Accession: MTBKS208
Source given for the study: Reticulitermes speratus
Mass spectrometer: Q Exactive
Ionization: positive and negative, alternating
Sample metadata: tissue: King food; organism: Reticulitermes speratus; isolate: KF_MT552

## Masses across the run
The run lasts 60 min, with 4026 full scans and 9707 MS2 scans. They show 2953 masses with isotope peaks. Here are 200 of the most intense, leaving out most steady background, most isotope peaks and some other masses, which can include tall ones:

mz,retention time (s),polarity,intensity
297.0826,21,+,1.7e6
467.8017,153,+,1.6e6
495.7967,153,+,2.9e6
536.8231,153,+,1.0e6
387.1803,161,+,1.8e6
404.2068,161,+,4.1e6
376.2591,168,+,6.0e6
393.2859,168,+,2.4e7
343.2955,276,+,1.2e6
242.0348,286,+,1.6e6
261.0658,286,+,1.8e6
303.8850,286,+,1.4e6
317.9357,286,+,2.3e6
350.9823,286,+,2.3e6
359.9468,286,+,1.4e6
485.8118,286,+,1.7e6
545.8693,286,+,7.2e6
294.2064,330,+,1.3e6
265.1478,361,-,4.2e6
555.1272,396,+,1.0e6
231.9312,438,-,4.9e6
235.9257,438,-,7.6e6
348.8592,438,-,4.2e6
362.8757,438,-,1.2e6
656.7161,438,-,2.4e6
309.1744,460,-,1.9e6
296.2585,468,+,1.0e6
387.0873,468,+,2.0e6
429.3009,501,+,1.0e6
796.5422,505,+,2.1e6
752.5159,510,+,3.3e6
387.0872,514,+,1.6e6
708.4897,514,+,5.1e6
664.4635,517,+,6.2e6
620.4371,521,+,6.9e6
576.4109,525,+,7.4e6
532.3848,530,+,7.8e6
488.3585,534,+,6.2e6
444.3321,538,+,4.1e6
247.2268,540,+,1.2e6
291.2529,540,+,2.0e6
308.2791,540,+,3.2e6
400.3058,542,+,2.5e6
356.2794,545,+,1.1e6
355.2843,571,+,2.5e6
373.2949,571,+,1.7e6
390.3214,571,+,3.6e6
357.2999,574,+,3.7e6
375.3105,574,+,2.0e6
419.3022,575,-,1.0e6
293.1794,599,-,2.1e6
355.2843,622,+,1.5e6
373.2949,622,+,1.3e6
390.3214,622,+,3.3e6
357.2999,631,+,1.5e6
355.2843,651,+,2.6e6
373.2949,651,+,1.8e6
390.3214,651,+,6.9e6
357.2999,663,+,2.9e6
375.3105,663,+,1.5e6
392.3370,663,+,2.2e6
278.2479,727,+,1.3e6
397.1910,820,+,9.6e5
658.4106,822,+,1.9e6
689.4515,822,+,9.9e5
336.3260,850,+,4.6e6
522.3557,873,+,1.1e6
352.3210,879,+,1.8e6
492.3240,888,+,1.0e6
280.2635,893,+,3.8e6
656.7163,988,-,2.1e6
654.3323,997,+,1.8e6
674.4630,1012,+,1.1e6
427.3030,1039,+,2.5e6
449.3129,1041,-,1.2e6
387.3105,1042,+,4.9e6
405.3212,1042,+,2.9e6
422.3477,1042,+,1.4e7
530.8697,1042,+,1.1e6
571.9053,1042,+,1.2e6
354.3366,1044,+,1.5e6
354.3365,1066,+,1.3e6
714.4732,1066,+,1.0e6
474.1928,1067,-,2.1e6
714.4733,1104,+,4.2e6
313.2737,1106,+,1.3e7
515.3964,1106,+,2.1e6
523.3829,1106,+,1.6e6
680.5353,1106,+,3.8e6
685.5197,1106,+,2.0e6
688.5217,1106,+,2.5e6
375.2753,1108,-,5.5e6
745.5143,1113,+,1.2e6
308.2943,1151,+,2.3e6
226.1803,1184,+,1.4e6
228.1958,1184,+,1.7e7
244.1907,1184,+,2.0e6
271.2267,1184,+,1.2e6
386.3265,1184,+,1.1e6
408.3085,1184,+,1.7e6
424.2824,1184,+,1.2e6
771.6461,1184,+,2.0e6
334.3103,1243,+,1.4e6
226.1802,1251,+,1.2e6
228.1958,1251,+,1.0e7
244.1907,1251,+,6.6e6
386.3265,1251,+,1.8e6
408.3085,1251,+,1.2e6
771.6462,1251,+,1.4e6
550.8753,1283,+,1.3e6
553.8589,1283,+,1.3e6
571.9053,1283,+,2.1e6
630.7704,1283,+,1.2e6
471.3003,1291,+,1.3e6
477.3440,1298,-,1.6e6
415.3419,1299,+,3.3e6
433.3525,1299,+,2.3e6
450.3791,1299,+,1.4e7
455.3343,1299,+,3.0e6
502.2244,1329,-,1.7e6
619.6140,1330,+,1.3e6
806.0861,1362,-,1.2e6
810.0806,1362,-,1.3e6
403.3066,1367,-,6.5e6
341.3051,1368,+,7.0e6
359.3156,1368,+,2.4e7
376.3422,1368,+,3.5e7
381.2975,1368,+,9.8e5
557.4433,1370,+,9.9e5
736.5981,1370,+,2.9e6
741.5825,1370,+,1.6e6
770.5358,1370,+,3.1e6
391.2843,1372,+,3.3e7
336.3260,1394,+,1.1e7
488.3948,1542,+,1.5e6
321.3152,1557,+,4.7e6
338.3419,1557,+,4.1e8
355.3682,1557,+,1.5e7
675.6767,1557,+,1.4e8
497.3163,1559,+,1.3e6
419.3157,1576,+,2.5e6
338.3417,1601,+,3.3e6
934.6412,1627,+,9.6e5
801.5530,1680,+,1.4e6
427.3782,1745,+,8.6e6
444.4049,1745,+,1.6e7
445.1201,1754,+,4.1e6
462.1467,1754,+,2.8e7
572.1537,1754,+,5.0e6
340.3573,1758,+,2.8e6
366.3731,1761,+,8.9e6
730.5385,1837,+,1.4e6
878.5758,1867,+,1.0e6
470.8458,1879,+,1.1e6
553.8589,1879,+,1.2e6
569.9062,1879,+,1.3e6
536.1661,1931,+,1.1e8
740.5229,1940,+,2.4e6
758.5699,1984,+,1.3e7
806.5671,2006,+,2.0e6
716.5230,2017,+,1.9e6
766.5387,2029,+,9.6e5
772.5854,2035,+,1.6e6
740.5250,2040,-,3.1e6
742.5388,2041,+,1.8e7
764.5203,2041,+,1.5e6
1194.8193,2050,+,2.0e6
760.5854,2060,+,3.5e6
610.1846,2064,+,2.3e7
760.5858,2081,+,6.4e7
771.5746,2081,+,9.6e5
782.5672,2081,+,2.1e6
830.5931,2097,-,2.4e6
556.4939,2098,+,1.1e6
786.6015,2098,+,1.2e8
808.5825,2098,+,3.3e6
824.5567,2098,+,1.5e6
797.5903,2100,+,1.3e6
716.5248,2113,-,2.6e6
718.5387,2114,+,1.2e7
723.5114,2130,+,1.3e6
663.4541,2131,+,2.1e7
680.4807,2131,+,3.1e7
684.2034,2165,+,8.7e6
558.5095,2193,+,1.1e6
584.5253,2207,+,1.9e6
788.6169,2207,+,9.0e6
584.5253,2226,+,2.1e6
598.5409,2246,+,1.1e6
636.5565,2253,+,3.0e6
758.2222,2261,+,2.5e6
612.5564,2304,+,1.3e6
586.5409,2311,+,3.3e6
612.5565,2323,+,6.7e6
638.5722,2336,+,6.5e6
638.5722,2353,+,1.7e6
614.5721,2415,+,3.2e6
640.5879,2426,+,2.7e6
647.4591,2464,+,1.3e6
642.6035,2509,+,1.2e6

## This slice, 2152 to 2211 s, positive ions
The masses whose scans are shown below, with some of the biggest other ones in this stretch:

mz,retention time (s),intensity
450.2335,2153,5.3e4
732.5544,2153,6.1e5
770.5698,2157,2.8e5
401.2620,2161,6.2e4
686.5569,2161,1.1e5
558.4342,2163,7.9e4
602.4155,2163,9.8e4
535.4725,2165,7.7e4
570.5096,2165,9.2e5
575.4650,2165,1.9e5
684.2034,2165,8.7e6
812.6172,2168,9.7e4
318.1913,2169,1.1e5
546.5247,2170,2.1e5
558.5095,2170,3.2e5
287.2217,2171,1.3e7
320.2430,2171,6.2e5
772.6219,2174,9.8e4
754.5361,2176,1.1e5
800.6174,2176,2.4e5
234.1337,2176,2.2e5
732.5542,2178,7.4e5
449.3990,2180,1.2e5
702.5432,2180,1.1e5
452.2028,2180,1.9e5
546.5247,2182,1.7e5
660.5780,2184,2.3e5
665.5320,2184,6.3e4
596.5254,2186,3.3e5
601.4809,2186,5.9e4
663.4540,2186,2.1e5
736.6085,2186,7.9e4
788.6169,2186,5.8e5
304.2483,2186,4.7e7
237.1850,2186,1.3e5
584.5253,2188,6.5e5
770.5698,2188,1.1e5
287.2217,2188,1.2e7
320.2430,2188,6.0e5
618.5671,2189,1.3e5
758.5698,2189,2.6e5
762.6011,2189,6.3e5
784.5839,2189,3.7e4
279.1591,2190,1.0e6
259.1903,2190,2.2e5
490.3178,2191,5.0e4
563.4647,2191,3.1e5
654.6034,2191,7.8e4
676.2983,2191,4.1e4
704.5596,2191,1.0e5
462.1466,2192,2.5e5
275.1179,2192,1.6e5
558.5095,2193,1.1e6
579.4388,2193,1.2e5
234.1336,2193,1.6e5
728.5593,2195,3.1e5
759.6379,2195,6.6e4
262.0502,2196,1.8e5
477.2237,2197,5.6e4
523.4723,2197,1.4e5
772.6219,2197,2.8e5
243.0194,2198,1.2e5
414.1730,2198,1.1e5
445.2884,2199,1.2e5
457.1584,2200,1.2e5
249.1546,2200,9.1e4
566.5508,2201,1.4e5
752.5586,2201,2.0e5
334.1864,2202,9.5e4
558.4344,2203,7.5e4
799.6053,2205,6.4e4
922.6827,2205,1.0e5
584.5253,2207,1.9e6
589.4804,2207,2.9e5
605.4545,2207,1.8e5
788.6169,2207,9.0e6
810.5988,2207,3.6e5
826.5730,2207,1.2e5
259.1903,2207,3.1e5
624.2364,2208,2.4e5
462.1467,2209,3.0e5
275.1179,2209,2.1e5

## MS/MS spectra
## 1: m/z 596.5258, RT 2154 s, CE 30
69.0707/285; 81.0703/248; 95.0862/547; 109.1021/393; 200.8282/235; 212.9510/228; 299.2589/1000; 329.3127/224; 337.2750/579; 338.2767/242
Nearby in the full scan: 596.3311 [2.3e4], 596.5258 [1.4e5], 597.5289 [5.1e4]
Likely formula C36H66O5 ([M+NH4]+, ion C36H70NO5+). (p = 0.76). Class: Glycerolipids.
Peak assignments:
m/z 69.0707 C5H9+
m/z 81.0703 C6H9+
m/z 95.0862 C7H11+
m/z 109.1021 C8H13+
m/z 299.2589 C18H35O3+
m/z 337.2750 C21H37O3+

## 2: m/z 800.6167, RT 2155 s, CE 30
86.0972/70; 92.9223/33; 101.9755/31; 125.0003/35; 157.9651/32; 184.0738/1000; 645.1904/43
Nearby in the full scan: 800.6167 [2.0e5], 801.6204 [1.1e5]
Composition C45H87NO8P+; not identified further. (p = 1.00).
Peak assignments:
m/z 86.0972 C5H12N+
m/z 184.0738 C5H15NO4P+

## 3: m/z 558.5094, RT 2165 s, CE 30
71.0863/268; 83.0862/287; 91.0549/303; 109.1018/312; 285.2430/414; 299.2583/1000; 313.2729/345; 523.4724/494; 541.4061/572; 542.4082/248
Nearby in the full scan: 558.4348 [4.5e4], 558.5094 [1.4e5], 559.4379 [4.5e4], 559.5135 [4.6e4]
Lipid: DG 30:0 (C33H64O5, [M+NH4]+).
Peak assignments:
m/z 71.0863 C5H11+
m/z 83.0862 C6H11+
m/z 91.0549 C7H7+
m/z 109.1018 C8H13+
m/z 285.2430 C17H33O3+
m/z 299.2583 C18H35O3+
m/z 523.4724 C33H63O4+ (H2O + NH3 lost)

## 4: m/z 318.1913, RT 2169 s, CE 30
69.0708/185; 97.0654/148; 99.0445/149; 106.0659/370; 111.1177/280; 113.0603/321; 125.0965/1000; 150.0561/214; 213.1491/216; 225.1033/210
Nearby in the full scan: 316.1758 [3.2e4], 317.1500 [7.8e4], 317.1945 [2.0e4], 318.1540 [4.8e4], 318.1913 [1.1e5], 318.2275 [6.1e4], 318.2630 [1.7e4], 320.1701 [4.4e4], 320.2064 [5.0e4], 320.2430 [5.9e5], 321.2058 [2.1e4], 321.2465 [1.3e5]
Ion formula probably C15H28NO6+. (p = 0.78) The spectrum may be mixed.
Peak assignments:
m/z 69.0708 C5H9+
m/z 97.0654 C6H9O+
m/z 99.0445 C5H7O2+
m/z 111.1177 C8H15+
m/z 113.0603 C6H9O2+
m/z 125.0965 C8H13O+
m/z 150.0561 C8H8NO2+
m/z 213.1491 C12H21O3+

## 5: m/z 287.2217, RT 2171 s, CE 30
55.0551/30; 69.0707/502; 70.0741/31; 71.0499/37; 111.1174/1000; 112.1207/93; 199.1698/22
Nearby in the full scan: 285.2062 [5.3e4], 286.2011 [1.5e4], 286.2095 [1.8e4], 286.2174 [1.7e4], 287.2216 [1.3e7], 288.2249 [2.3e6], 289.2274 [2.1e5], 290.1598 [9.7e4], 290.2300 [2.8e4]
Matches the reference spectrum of 2,2,4-Trimethyl-1,3-pentadienol diisobutyrate. Formula C16H30O4, ion [M+H]+, structure CC(C)C(OC(=O)C(C)C)C(C)(C)COC(=O)C(C)C. Isomers are not excluded.
Peak assignments:
m/z 55.0551 C4H7+
m/z 69.0707 C5H9+
m/z 71.0499 C4H7O+ from *C(=O)C(C)C
m/z 111.1174 C8H15+

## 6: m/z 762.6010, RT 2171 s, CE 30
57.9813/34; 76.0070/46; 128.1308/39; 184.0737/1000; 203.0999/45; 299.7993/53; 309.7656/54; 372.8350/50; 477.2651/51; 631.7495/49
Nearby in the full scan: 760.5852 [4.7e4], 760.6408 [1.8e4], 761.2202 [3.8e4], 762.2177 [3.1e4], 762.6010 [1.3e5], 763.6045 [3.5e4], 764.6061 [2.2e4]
Level 3: PC 34:0 | C42H84NO8P | [M+H]+.
Peak assignments:
m/z 184.0737 C5H15NO4P+

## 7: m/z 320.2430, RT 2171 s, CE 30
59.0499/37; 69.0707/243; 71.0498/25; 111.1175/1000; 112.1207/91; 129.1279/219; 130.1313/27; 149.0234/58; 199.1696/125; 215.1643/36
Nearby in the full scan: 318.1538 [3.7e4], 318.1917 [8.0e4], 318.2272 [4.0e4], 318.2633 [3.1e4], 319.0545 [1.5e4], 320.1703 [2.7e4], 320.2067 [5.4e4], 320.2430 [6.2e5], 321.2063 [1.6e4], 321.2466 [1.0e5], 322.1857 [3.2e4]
Likely formula C16H30O5 ([M+NH4]+, ion C16H34NO5+). (p = 0.96).
Peak assignments:
m/z 69.0707 C5H9+
m/z 111.1175 C8H15+
m/z 129.1279 C8H17O+
m/z 199.1696 C12H23O2+

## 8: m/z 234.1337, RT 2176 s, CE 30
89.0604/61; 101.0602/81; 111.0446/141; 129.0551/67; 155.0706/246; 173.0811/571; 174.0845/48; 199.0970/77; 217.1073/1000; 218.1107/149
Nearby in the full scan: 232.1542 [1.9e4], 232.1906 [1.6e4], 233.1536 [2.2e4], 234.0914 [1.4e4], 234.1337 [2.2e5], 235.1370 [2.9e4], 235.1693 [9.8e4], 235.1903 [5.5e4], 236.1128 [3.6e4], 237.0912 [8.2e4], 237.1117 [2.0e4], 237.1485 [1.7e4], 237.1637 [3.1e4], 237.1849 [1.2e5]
Composition C10H20NO5+; not identified further. (p = 1.00).
Peak assignments:
m/z 89.0604 C4H9O2+
m/z 101.0602 C5H9O2+
m/z 111.0446 C6H7O2+
m/z 129.0551 C6H9O3+
m/z 155.0706 C8H11O3+
m/z 173.0811 C8H13O4+ (C2H7NO lost)
m/z 199.0970 C10H15O4+ (H2O + NH3 lost)
m/z 217.1073 C10H17O5+ (NH3 lost)

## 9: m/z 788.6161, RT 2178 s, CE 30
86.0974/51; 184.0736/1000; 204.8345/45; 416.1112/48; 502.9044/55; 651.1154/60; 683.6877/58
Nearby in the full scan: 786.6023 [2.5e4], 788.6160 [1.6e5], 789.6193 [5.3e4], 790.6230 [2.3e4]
PC 36:1, C44H86NO8P, [M+H]+; phosphatidylcholine by its class-specific fragments. Sum composition; the individual chains are not resolved.
Peak assignments:
m/z 86.0974 C5H12N+
m/z 184.0736 C5H15NO4P+

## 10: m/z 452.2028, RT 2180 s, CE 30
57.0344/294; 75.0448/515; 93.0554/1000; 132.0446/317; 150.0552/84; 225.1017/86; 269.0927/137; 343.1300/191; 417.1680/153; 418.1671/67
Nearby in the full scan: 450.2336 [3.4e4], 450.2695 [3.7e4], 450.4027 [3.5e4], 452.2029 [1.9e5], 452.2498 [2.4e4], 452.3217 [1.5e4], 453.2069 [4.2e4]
Likely formula C21H26N2O8 ([M+NH4]+, ion C21H30N3O8+). (p = 0.95). Class: Benzene and substituted derivatives.
Peak assignments:
m/z 57.0344 C3H5O+
m/z 75.0448 C3H7O2+
m/z 93.0554 C3H9O3+
m/z 132.0446 C8H6NO+
m/z 150.0552 C8H8NO2+
m/z 343.1300 C18H19N2O5+
m/z 417.1680 C21H25N2O7+ (H2O + NH3 lost)
Structure candidates for C21H26N2O8 [M+NH4]+, most likely first:
O=C(Nc1ccc(Cc2ccc(NC(=O)OCC(O)CO)cc2)cc1)OCC(O)CO (in silico) 21%
O=C(Nc1ccc(Cc2ccc(NC(=O)OC(CO)CO)cc2)cc1)OC(CO)CO 6%
something else 73%

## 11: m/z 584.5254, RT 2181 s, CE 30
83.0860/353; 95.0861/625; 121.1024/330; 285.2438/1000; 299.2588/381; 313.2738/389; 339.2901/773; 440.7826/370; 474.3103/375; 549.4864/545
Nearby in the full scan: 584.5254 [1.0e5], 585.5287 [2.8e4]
diacylglycerol; DG 32:1; C35H66O5; [M+NH4]+. Only the total of carbons and double bonds is known.
Peak assignments:
m/z 83.0860 C6H11+
m/z 95.0861 C7H11+
m/z 121.1024 C9H13+
m/z 285.2438 C17H33O3+
m/z 299.2588 C18H35O3+
m/z 313.2738 C19H37O3+
m/z 339.2901 C21H39O3+

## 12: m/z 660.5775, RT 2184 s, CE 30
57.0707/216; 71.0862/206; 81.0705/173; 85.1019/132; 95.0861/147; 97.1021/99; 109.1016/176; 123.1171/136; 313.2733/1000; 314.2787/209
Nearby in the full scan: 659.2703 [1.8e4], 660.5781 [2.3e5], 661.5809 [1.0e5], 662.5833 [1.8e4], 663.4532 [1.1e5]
Likely formula C38H74O7 ([M+NH4]+, ion C38H78NO7+).

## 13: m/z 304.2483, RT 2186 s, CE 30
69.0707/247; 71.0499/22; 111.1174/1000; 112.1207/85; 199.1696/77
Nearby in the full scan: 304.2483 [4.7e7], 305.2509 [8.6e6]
Likely 2,2,4-Trimethyl-1,3-pentadienol diisobutyrate, CC(C)C(=O)OCC(C)(C)C(OC(=O)C(C)C)C(C)C (C16H30O4, [M+NH4]+). (p = 0.87).
Peak assignments:
m/z 69.0707 C5H9+
m/z 111.1174 C8H15+
m/z 199.1696 C12H23O2+
Structure candidates for C16H30O4 [M+NH4]+, most likely first:
2,2,4-Trimethyl-1,3-pentadienol diisobutyrate, CC(C)C(=O)OCC(C)(C)C(OC(=O)C(C)C)C(C)C 87%
(3-butanoyloxy-2,2,4-trimethylpentyl) butanoate, CCCC(=O)OCC(C)(C)C(OC(=O)CCC)C(C)C 4%
something else 9%

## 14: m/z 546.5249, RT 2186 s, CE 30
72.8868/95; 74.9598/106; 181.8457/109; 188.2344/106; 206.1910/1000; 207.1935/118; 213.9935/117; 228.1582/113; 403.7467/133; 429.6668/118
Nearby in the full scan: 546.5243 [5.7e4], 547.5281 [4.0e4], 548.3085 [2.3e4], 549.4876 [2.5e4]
Ranked ion formulas (unconfirmed): C36H68NO2+ 0.10.

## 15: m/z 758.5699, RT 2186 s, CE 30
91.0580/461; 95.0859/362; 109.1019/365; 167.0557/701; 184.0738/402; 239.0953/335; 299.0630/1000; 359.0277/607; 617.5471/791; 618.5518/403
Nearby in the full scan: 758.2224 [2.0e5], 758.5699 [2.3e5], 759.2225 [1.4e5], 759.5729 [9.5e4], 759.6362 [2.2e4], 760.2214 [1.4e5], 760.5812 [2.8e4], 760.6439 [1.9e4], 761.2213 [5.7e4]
Ion formula probably C42H81NO8P+. The spectrum may be mixed.

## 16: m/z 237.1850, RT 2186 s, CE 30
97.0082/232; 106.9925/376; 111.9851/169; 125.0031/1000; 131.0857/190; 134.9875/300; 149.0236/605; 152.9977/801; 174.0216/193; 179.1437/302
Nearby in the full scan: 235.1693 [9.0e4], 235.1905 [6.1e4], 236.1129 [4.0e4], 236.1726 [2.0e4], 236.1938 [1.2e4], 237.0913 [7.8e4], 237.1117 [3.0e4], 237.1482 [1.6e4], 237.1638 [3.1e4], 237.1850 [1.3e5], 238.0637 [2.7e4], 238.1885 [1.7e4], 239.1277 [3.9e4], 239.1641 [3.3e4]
Composition C15H25O2+; not identified further. A better scan would help confirm this. Much of the strong signal is not assigned to this ion. The spectrum may be mixed.

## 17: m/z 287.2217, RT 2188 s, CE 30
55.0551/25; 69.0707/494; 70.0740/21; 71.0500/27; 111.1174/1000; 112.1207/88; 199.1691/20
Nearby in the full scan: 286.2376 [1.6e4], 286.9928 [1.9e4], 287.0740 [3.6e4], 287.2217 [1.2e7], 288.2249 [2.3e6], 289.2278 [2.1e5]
[M+H]+ of C16H30O4: 2,2,4-Trimethyl-1,3-pentadienol diisobutyrate, CC(C)C(=O)OCC(C)(C)C(OC(=O)C(C)C)C(C)C. (p = 0.93).
Peak assignments:
m/z 69.0707 C5H9+
m/z 111.1174 C8H15+
Structure candidates for C16H30O4 [M+H]+, most likely first:
2,2,4-Trimethyl-1,3-pentadienol diisobutyrate, CC(C)C(=O)OCC(C)(C)C(OC(=O)C(C)C)C(C)C 93%
something else 7%

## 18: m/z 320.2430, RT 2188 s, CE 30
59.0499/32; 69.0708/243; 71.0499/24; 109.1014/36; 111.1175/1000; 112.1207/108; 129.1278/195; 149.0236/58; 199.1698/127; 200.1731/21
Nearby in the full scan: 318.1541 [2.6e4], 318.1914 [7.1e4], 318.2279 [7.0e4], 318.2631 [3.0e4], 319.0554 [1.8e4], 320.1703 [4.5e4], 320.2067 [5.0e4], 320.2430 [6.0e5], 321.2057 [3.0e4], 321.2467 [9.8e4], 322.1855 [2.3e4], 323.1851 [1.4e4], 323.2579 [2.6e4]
Likely formula C16H30O5 ([M+NH4]+, ion C16H34NO5+). (p = 0.96).
Peak assignments:
m/z 69.0708 C5H9+
m/z 111.1175 C8H15+
m/z 129.1278 C8H17O+
m/z 199.1698 C12H23O2+

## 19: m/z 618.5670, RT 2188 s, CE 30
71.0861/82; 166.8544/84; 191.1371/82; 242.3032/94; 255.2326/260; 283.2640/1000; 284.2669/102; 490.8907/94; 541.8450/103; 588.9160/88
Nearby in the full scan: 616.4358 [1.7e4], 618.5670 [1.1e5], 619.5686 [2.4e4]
Ranked ion formulas (unconfirmed): C36H76NO6+ 0.63. The first would be C36H72O6 as [M+NH4]+. If C36H76NO6+: peaks explained: 283.2640 C18H35O2+, 255.2326 C16H31O2+, 71.0861 C5H11+.

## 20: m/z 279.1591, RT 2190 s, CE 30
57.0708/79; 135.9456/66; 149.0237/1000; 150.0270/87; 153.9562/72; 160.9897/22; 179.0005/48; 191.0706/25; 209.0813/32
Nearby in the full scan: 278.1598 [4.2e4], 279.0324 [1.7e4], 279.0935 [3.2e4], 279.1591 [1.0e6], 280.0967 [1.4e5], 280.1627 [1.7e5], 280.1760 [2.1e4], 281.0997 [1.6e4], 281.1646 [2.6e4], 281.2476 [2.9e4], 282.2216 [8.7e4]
[M+H]+ of C16H22O4; a weak lead is Dibutyl phthalate, CCCCOC(=O)c1ccccc1C(=O)OCCCC or something close to it. (p = 0.54).
Peak assignments:
m/z 57.0708 C4H9+
m/z 149.0237 C8H5O3+

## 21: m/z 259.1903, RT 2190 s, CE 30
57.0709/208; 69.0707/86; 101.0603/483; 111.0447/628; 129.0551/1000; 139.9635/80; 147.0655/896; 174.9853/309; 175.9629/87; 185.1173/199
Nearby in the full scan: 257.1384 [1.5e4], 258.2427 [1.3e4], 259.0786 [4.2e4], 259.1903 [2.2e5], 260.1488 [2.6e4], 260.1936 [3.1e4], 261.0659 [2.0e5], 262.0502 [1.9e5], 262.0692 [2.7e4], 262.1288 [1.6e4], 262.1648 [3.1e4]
Likely formula C14H26O4 ([M+H]+, ion C14H27O4+). (p = 0.98). Class: Fatty Acyls.
Peak assignments:
m/z 57.0709 C4H9+
m/z 69.0707 C5H9+
m/z 101.0603 C5H9O2+
m/z 111.0447 C6H7O2+
m/z 129.0551 C6H9O3+
m/z 147.0655 C6H11O4+
m/z 185.1173 C10H17O3+ (C4H10O lost)

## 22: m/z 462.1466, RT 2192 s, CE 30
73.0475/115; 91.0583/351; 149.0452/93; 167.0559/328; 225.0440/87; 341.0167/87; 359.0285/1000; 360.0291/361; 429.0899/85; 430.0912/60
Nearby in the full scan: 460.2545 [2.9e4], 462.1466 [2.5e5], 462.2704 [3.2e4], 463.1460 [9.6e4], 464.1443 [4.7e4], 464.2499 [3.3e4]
Likely siloxane background ion. (p = 0.95)

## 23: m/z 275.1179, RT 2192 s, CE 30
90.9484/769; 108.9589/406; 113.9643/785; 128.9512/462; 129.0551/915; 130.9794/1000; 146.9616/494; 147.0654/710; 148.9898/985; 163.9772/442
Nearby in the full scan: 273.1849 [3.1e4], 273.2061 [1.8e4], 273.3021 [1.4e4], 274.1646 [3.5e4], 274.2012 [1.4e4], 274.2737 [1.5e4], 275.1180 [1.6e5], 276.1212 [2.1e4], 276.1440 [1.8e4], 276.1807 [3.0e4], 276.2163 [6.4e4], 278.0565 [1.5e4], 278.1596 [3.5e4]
Reads as iron adduct ion (FeC11H25NO3+). (p = 0.91)

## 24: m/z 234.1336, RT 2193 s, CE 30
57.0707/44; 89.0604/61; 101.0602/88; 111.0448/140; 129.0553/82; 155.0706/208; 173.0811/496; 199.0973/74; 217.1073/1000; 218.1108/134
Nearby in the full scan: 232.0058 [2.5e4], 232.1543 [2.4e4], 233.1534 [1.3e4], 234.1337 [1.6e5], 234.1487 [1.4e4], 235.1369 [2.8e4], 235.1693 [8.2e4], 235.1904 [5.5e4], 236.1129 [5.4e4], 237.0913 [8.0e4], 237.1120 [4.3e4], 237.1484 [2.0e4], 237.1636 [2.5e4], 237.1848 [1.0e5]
Composition C10H20NO5+; not identified further. (p = 1.00).
Peak assignments:
m/z 57.0707 C4H9+
m/z 89.0604 C4H9O2+
m/z 101.0602 C5H9O2+
m/z 111.0448 C6H7O2+
m/z 129.0553 C6H9O3+
m/z 155.0706 C8H11O3+
m/z 173.0811 C8H13O4+ (C2H7NO lost)
m/z 199.0973 C10H15O4+ (H2O + NH3 lost)
m/z 217.1073 C10H17O5+ (NH3 lost)

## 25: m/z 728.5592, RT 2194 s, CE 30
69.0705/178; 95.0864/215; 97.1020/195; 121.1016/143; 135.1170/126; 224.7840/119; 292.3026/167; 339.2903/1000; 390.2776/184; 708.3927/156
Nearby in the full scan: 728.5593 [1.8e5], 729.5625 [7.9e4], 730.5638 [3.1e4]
Composition C41H79NO7P+; not identified further. (p = 1.00).
Peak assignments:
m/z 69.0705 C5H9+
m/z 95.0864 C7H11+
m/z 97.1020 C7H13+
m/z 121.1016 C9H13+
m/z 135.1170 C10H15+
m/z 339.2903 C21H39O3+
m/z 390.2776 C20H41NO4P+

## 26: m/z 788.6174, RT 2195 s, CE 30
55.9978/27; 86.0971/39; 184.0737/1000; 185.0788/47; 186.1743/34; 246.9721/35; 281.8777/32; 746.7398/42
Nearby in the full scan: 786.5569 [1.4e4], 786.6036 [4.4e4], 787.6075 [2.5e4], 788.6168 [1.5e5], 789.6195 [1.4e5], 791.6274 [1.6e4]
PC 36:1, C44H86NO8P, [M+H]+; phosphatidylcholine by its class-specific fragments. Sum composition; the individual chains are not resolved.
Peak assignments:
m/z 184.0737 C5H15NO4P+

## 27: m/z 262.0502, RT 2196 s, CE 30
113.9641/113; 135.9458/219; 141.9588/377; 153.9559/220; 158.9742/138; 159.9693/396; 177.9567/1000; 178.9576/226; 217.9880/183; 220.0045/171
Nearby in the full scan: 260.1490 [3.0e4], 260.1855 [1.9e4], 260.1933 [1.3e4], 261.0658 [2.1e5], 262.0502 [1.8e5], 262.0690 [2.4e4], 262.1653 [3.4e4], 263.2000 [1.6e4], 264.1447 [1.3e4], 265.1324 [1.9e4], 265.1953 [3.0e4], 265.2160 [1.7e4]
Reads as iron adduct ion (FeC9H18O5+). (p = 0.86)

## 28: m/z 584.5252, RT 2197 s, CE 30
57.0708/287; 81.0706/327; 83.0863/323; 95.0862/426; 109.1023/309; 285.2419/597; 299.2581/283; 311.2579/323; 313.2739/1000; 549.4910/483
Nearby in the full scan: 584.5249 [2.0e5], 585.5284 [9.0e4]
Lipid: DG 32:1 (C35H66O5, [M+NH4]+). Sum composition; the individual chains are not resolved.
Peak assignments:
m/z 57.0708 C4H9+
m/z 81.0706 C6H9+
m/z 83.0863 C6H11+
m/z 95.0862 C7H11+
m/z 109.1023 C8H13+
m/z 299.2581 C18H35O3+
m/z 313.2739 C19H37O3+

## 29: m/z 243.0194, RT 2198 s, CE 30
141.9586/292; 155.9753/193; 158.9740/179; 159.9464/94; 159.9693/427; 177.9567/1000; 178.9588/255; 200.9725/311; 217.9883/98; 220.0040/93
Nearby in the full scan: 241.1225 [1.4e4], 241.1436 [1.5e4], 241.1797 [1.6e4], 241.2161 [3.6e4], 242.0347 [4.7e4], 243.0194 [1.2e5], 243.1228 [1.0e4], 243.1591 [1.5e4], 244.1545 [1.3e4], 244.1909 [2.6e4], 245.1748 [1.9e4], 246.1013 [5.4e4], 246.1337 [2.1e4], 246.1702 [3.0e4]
Likely inorganic or metal-containing ion. (p = 0.80)

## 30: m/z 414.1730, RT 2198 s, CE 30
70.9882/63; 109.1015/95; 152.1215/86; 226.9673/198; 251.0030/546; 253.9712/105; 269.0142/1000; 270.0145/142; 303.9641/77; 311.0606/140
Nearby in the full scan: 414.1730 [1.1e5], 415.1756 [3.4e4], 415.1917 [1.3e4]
Reads as iron adduct ion (FeC16H38O6S+). A better scan would help confirm this. (p = 0.76)

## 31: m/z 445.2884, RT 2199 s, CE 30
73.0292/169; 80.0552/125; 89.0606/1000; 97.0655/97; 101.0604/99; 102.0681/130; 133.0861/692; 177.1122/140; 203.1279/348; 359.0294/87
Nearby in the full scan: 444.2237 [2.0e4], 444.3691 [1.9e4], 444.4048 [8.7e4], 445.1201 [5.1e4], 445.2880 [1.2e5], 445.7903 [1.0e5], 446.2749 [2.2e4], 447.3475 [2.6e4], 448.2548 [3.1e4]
Not annotated. The spectrum may be mixed.

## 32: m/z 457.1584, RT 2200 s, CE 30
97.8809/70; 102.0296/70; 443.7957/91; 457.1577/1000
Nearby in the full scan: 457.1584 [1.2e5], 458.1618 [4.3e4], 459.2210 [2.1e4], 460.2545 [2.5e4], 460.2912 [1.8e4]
Composition C21H26N2NaO8+; not identified further. Another ion of the same compound would help confirm this.

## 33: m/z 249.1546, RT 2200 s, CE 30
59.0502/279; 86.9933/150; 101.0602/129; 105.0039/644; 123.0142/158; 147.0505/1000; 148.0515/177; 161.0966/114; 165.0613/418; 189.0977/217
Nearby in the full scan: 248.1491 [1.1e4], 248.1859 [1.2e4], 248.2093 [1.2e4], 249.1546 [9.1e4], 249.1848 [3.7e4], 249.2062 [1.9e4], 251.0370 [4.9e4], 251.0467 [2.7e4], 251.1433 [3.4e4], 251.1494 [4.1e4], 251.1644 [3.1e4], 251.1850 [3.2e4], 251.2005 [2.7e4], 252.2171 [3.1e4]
Unknown.

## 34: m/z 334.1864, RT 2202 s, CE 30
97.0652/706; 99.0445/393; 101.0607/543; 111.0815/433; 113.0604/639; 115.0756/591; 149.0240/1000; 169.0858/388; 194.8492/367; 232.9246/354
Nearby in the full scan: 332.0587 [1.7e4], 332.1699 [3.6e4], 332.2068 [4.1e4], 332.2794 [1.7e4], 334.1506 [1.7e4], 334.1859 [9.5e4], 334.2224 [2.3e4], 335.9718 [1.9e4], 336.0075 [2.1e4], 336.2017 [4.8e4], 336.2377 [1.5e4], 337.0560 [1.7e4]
Ion formula probably C15H28NO7+. This spectrum alone may not be enough to confirm it. (p = 0.82).
Peak assignments:
m/z 97.0652 C6H9O+
m/z 99.0445 C5H7O2+
m/z 101.0607 C5H9O2+
m/z 111.0815 C7H11O+
m/z 113.0604 C6H9O2+
m/z 115.0756 C6H11O2+
m/z 149.0240 C8H5O3+
m/z 169.0858 C9H13O3+

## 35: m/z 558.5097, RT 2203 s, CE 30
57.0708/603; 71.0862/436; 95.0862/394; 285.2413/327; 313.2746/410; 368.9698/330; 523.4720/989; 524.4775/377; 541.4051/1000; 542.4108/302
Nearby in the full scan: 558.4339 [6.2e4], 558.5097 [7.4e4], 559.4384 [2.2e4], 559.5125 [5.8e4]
Ion formula probably C33H68NO5+.

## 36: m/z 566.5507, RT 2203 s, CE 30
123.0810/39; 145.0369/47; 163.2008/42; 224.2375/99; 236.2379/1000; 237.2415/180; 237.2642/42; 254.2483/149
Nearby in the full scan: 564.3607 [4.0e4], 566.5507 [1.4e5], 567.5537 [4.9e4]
Probably Cer 36:1;O2, C36H71NO3, as [M+H]+. (p = 0.75).
Peak assignments:
m/z 224.2375 C15H30N+
m/z 236.2379 C16H30N+
m/z 254.2483 C16H32NO+

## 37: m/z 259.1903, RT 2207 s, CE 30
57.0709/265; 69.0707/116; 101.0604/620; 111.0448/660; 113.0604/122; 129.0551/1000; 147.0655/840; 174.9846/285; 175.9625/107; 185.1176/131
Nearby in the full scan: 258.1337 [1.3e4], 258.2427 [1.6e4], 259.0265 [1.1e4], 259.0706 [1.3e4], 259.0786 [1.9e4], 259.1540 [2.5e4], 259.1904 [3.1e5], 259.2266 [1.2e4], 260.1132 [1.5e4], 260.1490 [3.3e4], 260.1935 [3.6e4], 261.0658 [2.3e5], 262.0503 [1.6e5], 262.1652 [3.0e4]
Likely formula C14H26O4 ([M+H]+, ion C14H27O4+). (p = 0.96).
Peak assignments:
m/z 57.0709 C4H9+
m/z 69.0707 C5H9+
m/z 101.0604 C5H9O2+
m/z 111.0448 C6H7O2+
m/z 113.0604 C6H9O2+
m/z 129.0551 C6H9O3+
m/z 147.0655 C6H11O4+
m/z 185.1176 C10H17O3+ (C4H10O lost)

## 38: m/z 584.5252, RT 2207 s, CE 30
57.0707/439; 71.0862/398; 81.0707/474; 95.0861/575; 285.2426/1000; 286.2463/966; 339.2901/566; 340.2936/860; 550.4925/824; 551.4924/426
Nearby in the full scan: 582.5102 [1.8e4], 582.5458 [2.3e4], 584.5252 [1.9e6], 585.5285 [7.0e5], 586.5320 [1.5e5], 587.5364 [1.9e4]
Composition C35H70NO5+; not identified further. (p = 0.99).
Peak assignments:
m/z 57.0707 C4H9+
m/z 71.0862 C5H11+
m/z 81.0707 C6H9+
m/z 95.0861 C7H11+
m/z 285.2426 C17H33O3+
m/z 339.2901 C21H39O3+

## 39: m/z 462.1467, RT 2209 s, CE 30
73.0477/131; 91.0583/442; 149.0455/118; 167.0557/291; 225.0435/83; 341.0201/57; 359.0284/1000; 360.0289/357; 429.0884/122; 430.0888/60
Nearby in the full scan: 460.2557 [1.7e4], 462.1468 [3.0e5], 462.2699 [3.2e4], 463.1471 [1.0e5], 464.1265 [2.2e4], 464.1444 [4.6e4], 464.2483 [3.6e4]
Likely siloxane background ion. (p = 0.95)

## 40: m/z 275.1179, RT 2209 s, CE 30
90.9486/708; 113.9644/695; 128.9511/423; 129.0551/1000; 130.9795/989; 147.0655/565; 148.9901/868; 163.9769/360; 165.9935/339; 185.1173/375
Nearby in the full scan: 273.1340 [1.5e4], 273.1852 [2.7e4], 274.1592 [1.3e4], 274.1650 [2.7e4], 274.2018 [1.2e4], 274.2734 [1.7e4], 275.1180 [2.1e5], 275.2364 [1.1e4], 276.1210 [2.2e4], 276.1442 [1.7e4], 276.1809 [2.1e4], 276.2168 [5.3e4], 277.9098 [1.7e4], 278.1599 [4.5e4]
Reads as iron adduct ion (FeC11H25NO3+). (p = 0.91)

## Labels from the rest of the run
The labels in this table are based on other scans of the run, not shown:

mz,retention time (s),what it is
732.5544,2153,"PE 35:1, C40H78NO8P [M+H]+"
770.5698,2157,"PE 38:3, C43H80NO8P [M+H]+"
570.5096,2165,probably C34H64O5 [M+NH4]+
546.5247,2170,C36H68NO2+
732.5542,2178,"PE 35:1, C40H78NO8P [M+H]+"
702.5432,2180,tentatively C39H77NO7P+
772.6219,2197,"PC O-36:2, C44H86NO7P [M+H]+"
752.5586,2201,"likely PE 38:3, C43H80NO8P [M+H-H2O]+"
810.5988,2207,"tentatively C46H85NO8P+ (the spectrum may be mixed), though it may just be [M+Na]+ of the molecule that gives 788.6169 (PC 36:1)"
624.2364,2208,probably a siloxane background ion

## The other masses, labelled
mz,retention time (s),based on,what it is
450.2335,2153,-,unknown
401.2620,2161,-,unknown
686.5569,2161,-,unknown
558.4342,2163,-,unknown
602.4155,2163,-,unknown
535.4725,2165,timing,probably [M+H-H2O]+ of the molecule that gives 570.5096 (C34H64O5)
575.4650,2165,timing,probably [M+Na]+ of the molecule that gives 570.5096 (C34H64O5)
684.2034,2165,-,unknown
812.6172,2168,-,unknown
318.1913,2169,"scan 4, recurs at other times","tentatively C15H28NO6+ (the spectrum may be mixed) (perhaps background, or a peak's tail)"
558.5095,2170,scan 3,"DG 30:0, C33H64O5 [M+NH4]+"
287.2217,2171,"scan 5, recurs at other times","putatively 2,2,4-Trimethyl-1,3-pentadienol diisobutyrate, C16H30O4 [M+H]+, usually a lab contaminant (perhaps background, or a peak's tail)"
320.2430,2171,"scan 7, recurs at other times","probably C16H30O5 [M+NH4]+ (perhaps background, or a peak's tail)"
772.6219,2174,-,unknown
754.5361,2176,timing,probably [M+Na]+ of the molecule that gives 732.5542 (PE 35:1)
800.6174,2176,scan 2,C45H87NO8P+
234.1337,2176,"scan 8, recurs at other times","C10H20NO5+ (perhaps background, or a peak's tail)"
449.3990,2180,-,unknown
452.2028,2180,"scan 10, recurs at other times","probably C21H26N2O8 [M+NH4]+ (perhaps background, or a peak's tail)"
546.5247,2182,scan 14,unknown
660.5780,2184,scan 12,probably C38H74O7 [M+NH4]+
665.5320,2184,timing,probably [M+Na]+ of the molecule that gives 660.5780 (C38H74O7)
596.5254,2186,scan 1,probably C36H66O5 [M+NH4]+
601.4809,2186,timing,probably [M+Na]+ of the molecule that gives 596.5254 (C36H66O5)
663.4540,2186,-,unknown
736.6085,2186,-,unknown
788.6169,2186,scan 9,"PC 36:1, C44H86NO8P [M+H]+"
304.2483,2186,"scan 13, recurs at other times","likely 2,2,4-Trimethyl-1,3-pentadienol diisobutyrate, C16H30O4 [M+NH4]+, usually a lab contaminant (perhaps background, or a peak's tail)"
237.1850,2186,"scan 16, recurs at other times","probably C15H25O2+ (the spectrum may be mixed) (perhaps background, or a peak's tail)"
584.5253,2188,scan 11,"DG 32:1, C35H66O5 [M+NH4]+"
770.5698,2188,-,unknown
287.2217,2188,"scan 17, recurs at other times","2,2,4-Trimethyl-1,3-pentadienol diisobutyrate, C16H30O4 [M+H]+, usually a lab contaminant (perhaps background, or a peak's tail)"
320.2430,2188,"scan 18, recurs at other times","probably C16H30O5 [M+NH4]+ (perhaps background, or a peak's tail)"
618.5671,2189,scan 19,unknown
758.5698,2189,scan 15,tentatively C42H81NO8P+ (the spectrum may be mixed)
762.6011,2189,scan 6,"PC 34:0, C42H84NO8P [M+H]+"
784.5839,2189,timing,probably [M+Na]+ of the molecule that gives 762.6011 (PC 34:0)
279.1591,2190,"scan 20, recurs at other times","tentatively Dibutyl phthalate or an isomer, C16H22O4 [M+H]+, usually a lab contaminant (perhaps background, or a peak's tail)"
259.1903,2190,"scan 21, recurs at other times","probably C14H26O4 [M+H]+ (perhaps background, or a peak's tail)"
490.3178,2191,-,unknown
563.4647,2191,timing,probably [M+Na]+ of the molecule that gives 558.5095 (tentatively C33H64O5)
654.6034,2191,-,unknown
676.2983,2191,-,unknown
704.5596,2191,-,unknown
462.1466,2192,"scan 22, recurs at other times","probably a siloxane background ion (perhaps background, or a peak's tail)"
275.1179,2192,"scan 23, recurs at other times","probably an iron adduct ion (perhaps background, or a peak's tail)"
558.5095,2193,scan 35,"tentatively C33H68NO5+, which with 563.4647 and 579.4388 fits [M+NH4]+ of C33H64O5"
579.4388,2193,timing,probably [M+K]+ of the molecule that gives 558.5095 (tentatively C33H64O5)
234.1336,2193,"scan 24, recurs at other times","C10H20NO5+ (perhaps background, or a peak's tail)"
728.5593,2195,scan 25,C41H79NO7P+
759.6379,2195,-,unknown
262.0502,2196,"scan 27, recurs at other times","probably an iron adduct ion (perhaps background, or a peak's tail)"
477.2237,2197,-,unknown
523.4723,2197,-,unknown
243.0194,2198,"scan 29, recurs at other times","probably an inorganic or metal-containing ion (perhaps background, or a peak's tail)"
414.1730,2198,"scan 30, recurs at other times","probably an iron adduct ion (perhaps background, or a peak's tail)"
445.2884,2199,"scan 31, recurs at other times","unknown (perhaps background, or a peak's tail)"
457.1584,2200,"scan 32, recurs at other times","probably C21H26N2NaO8+ (perhaps background, or a peak's tail)"
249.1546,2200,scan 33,unknown
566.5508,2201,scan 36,"likely Cer 36:1;O2, C36H71NO3 [M+H]+"
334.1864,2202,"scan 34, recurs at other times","tentatively C15H28NO7+ (perhaps background, or a peak's tail)"
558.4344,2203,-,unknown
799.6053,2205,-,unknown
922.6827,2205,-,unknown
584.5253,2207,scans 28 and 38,"DG 32:1, C35H66O5 [M+NH4]+"
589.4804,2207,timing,probably [M+Na]+ of the molecule that gives 584.5253 (DG 32:1)
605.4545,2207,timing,probably [M+K]+ of the molecule that gives 584.5253 (DG 32:1)
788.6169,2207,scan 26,"PC 36:1, C44H86NO8P [M+H]+"
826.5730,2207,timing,probably [M+K]+ of the molecule that gives 788.6169 (PC 36:1)
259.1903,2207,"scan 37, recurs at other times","probably C14H26O4 [M+H]+ (perhaps background, or a peak's tail)"
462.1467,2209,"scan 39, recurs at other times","probably a siloxane background ion (perhaps background, or a peak's tail)"
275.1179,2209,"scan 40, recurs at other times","probably an iron adduct ion (perhaps background, or a peak's tail)"

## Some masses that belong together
- At 2165 s, 3 masses probably come from one molecule, C34H64O5: 570.5096 [M+NH4]+, 575.4650 [M+Na]+ and 535.4725 [M+H-H2O]+.
- At 2178 s, 2 masses probably come from one molecule, PE 35:1 (C40H78NO8P): 732.5542 [M+H]+ and 754.5361 [M+Na]+.
- At 2184 s, 2 masses probably come from one molecule, C38H74O7: 660.5780 [M+NH4]+ and 665.5320 [M+Na]+.
- At 2186 s, 2 masses probably come from one molecule, C36H66O5: 596.5254 [M+NH4]+ and 601.4809 [M+Na]+.
- At 2189 s, 2 masses probably come from one molecule, PC 34:0 (C42H84NO8P): 762.6011 [M+H]+ and 784.5839 [M+Na]+.
- At 2193 s, 3 masses probably come from one molecule, C33H64O5: 558.5095 [M+NH4]+, 563.4647 [M+Na]+ and 579.4388 [M+K]+.
- At 2207 s, 2 masses probably come from one molecule, PC 36:1 (C44H86NO8P): 788.6169 [M+H]+ and 826.5730 [M+K]+.
- At 2207 s, 3 masses probably come from one molecule, DG 32:1 (C35H66O5): 584.5253 [M+NH4]+, 589.4804 [M+Na]+ and 605.4545 [M+K]+.